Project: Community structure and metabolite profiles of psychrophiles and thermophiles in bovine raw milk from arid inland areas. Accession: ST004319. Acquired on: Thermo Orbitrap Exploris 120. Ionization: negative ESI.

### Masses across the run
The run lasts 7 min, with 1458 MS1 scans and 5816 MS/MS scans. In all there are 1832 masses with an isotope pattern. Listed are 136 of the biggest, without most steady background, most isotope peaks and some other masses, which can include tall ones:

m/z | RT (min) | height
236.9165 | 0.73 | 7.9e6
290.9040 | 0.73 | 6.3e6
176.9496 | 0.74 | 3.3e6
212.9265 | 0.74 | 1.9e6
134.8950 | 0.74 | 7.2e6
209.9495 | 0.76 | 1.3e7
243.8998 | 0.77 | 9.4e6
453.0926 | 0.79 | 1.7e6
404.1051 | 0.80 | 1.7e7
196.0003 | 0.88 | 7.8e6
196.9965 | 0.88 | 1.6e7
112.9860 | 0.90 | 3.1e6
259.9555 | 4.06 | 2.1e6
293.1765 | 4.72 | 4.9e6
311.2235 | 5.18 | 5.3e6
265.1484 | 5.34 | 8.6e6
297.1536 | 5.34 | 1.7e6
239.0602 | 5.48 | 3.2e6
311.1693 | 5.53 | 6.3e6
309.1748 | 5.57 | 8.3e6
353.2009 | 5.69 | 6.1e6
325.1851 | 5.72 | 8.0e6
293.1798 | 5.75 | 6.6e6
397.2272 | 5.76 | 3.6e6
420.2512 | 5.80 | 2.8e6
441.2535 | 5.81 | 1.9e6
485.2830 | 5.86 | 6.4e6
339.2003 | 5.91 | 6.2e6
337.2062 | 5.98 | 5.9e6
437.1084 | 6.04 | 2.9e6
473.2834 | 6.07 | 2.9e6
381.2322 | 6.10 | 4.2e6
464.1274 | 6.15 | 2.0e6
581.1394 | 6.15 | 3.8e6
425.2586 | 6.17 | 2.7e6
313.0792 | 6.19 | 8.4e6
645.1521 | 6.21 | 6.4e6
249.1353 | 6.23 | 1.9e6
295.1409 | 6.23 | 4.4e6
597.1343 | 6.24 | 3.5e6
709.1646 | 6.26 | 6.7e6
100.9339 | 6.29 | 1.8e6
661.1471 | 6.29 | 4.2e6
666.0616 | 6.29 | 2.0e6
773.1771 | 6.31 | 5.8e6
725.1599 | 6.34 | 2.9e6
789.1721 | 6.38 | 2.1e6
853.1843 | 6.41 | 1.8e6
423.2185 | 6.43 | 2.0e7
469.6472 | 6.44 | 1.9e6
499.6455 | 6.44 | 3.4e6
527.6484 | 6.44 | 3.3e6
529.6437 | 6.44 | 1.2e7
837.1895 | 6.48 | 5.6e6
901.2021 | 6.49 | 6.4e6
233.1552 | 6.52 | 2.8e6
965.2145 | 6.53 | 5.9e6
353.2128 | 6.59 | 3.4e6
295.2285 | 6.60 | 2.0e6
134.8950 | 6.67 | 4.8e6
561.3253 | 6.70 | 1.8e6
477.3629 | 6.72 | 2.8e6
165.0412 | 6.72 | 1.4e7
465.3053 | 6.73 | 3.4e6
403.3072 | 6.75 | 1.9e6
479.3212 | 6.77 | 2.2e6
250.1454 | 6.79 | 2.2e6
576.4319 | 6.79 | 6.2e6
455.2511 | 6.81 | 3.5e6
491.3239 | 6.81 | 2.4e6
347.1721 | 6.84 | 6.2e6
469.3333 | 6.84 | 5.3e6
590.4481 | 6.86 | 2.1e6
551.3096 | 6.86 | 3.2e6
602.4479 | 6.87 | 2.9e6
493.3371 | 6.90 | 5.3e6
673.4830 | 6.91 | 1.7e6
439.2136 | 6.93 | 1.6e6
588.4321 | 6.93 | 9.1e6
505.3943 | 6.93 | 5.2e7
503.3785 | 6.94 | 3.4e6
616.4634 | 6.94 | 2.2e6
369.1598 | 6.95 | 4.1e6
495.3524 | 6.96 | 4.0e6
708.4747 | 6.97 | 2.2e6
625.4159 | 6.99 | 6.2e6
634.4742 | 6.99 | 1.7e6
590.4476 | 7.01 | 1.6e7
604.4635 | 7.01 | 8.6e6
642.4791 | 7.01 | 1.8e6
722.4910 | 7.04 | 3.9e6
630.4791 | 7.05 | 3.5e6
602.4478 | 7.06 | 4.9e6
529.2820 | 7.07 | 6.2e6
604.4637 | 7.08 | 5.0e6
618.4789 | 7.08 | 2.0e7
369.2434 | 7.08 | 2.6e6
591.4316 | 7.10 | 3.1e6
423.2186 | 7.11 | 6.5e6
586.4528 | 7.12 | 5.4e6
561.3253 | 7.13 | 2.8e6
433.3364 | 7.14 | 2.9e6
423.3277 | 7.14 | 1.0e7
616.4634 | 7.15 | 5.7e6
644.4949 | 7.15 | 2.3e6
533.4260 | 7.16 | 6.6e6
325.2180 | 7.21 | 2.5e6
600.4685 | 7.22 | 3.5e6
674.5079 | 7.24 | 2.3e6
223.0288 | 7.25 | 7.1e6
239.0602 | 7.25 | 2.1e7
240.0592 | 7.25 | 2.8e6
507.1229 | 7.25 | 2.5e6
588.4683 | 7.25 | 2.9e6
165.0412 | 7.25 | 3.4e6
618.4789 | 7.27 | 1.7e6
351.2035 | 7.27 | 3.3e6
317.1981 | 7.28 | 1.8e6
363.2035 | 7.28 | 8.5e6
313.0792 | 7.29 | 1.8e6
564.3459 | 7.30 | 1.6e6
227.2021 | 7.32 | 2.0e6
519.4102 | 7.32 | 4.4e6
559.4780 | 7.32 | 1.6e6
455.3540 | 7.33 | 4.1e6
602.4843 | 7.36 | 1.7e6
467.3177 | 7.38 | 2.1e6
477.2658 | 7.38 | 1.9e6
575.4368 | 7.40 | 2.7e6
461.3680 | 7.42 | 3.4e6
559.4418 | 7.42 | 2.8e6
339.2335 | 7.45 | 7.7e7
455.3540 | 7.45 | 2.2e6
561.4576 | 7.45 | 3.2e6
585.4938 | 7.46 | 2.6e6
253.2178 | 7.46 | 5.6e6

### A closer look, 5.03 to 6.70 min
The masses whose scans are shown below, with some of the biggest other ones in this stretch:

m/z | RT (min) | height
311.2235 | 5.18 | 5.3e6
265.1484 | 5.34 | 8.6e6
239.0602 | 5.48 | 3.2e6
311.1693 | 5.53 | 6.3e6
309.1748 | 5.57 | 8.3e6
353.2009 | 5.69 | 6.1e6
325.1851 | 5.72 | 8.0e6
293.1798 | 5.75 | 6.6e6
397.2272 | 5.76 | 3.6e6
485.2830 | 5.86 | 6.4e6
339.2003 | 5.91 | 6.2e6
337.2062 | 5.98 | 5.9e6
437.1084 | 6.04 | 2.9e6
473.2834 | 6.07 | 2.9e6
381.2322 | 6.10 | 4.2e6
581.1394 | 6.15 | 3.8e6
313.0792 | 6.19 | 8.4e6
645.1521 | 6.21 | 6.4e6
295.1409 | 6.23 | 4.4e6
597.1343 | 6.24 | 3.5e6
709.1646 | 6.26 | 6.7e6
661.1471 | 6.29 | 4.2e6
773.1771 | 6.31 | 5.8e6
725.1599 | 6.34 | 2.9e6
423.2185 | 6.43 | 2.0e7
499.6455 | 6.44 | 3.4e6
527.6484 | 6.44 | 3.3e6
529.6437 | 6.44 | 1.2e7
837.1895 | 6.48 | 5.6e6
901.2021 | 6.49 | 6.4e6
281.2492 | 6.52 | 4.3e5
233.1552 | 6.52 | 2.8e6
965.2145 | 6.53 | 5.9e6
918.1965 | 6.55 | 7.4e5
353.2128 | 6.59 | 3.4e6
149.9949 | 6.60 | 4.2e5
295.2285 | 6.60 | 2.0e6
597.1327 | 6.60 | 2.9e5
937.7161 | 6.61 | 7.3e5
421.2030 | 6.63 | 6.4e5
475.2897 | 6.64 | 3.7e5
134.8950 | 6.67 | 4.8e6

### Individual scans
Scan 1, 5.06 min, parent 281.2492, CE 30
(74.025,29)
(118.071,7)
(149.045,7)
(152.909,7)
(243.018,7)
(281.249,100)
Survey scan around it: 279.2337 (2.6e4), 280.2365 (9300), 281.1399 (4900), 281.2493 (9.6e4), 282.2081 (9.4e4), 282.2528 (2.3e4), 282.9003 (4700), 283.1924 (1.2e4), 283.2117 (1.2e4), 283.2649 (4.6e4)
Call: Best ion formula, uncertain: C18H33O2-.

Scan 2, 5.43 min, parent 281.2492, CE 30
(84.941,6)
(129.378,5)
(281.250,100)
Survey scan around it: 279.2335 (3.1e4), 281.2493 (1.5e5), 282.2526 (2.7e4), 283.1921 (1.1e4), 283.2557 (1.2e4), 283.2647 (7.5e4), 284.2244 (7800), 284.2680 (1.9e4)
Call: The ion is C18H33O2-. A better scan would help confirm this.

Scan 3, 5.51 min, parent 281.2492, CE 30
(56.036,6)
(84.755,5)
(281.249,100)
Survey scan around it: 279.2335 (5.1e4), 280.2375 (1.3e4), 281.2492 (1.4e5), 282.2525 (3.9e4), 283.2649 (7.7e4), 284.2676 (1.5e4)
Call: The ion is C18H33O2-. A better scan would help confirm this.

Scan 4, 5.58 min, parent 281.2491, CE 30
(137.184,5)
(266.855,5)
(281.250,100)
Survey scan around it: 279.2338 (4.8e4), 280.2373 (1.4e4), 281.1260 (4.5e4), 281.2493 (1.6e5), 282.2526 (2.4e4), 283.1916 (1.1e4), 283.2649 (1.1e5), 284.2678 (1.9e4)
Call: The ion is C18H33O2-. A better scan would help confirm this.

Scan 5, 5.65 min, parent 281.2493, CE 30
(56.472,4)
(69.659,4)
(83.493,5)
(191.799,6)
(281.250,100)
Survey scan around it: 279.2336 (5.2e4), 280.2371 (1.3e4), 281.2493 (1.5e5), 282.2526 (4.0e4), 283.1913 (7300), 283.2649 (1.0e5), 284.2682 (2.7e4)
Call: Best ion formula, uncertain: C18H33O2-. A better scan would help confirm this.

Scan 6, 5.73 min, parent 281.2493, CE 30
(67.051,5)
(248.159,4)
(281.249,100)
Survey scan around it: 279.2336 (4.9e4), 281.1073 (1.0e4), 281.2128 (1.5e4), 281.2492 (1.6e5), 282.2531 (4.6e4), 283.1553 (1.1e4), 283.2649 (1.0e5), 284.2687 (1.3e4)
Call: The ion is C18H33O2-. A better scan would help confirm this.

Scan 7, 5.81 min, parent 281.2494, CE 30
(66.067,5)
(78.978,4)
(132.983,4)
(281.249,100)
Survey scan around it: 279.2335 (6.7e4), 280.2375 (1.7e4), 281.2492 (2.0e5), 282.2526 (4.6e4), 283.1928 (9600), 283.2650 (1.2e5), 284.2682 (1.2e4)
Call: The ion is C18H33O2-. Possibly formed in the source.

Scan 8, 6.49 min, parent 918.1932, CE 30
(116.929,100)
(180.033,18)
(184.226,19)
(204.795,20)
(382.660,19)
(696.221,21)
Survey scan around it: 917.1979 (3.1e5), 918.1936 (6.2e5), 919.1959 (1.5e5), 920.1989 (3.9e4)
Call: Best ion formula, uncertain: C30H47N7O18P3S-. Some main peaks are unassigned, so the spectrum may be mixed.

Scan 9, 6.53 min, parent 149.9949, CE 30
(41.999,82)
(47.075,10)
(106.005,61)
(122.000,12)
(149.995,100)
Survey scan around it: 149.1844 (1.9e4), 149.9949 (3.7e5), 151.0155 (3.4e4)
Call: Ion C5N3O3-, likely [M-H]- of C5HN3O3; structure open.

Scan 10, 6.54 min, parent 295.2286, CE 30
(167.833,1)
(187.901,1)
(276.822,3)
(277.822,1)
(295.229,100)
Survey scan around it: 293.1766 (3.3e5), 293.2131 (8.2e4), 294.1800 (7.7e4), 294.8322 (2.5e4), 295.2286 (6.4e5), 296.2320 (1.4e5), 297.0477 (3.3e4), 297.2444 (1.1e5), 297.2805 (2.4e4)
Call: Best ion formula, uncertain: C18H31O3-.

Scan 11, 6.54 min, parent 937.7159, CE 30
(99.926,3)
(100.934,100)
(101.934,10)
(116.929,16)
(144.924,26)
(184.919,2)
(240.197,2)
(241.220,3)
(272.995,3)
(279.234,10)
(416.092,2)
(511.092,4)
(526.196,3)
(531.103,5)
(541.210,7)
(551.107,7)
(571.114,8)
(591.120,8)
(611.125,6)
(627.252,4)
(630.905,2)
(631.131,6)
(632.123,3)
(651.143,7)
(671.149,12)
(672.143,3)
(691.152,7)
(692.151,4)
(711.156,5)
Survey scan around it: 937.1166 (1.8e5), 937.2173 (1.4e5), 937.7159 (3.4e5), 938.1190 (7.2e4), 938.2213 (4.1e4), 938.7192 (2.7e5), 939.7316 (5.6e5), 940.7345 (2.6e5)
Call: Best ion formula, uncertain: C58H97O9-. Some main peaks are unassigned, so the spectrum may be mixed. The spectrum may be mixed.

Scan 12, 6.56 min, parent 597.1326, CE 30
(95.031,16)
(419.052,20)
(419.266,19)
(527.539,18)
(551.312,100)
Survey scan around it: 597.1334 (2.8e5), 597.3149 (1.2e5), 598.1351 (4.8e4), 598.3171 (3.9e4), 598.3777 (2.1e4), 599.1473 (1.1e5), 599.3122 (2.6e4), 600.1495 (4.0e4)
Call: Best ion formula, uncertain: C34H26ClO8-. Another ion of the same compound would help confirm this. Some main peaks are unassigned, so the spectrum may be mixed.

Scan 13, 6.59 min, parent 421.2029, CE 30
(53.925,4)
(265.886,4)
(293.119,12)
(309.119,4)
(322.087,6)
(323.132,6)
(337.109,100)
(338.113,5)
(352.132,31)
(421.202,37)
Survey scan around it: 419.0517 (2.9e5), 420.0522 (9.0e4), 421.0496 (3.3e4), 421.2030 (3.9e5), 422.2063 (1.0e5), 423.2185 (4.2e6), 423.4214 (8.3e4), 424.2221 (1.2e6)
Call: The ion is C26H29O5-. Confidence 0.99.
Peaks: m/z 421.202 C26H29O5- (precursor); m/z 352.132 C21H20O5-•; m/z 337.109 C20H17O5- loss of C6H12; m/z 293.119 C19H17O3-

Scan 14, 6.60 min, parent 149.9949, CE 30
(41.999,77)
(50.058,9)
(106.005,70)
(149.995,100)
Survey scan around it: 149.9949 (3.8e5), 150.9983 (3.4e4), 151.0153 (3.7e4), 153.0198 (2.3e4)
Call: Best ion formula, uncertain: C5N3O3-.

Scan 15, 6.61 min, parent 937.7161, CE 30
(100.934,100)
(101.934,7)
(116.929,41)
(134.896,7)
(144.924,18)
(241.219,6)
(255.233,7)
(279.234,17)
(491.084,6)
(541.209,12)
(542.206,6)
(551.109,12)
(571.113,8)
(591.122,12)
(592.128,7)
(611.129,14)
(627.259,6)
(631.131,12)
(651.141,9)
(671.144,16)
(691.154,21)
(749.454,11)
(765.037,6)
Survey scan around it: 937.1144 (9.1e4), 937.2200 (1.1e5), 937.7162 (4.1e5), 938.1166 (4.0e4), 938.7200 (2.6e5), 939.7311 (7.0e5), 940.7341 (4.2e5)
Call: Best ion formula, uncertain: C58H97O9-. Some main peaks are unassigned, so the spectrum may be mixed.

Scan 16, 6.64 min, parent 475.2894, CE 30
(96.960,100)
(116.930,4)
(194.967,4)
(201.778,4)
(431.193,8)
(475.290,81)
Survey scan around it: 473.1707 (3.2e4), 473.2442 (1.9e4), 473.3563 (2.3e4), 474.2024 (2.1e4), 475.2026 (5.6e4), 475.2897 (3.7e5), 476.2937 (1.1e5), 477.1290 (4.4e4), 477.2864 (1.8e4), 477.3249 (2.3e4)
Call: Ion C28H43O4S-, likely [M-H]- of C28H44O4S; structure open. Confidence 0.71. Likely class: Steroids and steroid derivatives.
Chance of each structure for C28H44O4S [M-H]-: C=C1CCC(OS(=O)(=O)O)CC1=CC=C1CCCC2(C)C1CCC2C(C)C=CC(C)C(C)C (0.28); none of these (0.72)
Peaks: m/z 475.290 C28H43O4S- (precursor); m/z 96.960 HO4S-

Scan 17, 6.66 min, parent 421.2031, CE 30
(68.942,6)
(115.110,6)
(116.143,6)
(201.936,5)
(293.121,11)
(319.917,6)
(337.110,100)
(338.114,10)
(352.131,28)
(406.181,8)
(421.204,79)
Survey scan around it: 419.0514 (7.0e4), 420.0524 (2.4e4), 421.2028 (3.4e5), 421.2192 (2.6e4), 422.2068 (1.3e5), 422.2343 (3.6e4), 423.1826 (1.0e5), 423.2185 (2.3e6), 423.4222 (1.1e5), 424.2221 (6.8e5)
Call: Best ion formula, uncertain: C26H29O5-. Another ion of the same compound would help confirm this. Confidence 0.89.
Peaks: m/z 421.204 C26H29O5- (precursor); m/z 352.131 C21H20O5-•; m/z 337.110 C20H17O5- loss of C6H12

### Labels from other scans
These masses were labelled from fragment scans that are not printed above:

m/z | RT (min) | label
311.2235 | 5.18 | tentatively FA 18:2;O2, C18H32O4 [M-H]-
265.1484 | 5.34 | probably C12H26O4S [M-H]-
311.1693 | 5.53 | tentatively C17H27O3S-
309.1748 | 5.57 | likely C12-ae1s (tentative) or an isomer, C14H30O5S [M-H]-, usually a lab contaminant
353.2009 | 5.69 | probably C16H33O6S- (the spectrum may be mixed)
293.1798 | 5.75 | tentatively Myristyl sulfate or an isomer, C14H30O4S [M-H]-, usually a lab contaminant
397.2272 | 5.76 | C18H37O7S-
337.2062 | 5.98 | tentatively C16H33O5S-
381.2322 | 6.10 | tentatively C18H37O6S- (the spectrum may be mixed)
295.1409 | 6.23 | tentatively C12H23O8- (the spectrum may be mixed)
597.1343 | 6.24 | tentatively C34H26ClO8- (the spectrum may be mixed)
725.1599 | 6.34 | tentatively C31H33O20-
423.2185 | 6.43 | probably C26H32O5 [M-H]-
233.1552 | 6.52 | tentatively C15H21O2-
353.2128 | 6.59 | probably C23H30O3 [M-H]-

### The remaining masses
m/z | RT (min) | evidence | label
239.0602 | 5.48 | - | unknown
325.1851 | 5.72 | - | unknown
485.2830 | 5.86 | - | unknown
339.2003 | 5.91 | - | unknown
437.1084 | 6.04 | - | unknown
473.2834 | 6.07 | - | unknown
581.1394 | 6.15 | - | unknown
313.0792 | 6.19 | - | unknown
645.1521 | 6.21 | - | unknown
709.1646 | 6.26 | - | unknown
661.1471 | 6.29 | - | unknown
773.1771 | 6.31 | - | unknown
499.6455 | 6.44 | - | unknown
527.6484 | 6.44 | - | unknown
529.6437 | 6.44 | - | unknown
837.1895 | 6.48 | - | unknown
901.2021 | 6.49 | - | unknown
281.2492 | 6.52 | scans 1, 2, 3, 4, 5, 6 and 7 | tentatively C18H33O2-
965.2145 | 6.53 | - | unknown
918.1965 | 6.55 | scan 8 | tentatively C30H47N7O18P3S- (the spectrum may be mixed)
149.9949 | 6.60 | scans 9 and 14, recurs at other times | probably C5HN3O3 [M-H]- (perhaps background, or a peak's tail)
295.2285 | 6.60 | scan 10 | tentatively C18H31O3-
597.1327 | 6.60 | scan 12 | tentatively C34H26ClO8- (the spectrum may be mixed)
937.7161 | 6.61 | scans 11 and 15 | tentatively C58H97O9- (the spectrum may be mixed)
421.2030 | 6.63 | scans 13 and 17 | C26H29O5-
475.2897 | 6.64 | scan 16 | probably C28H44O4S [M-H]-
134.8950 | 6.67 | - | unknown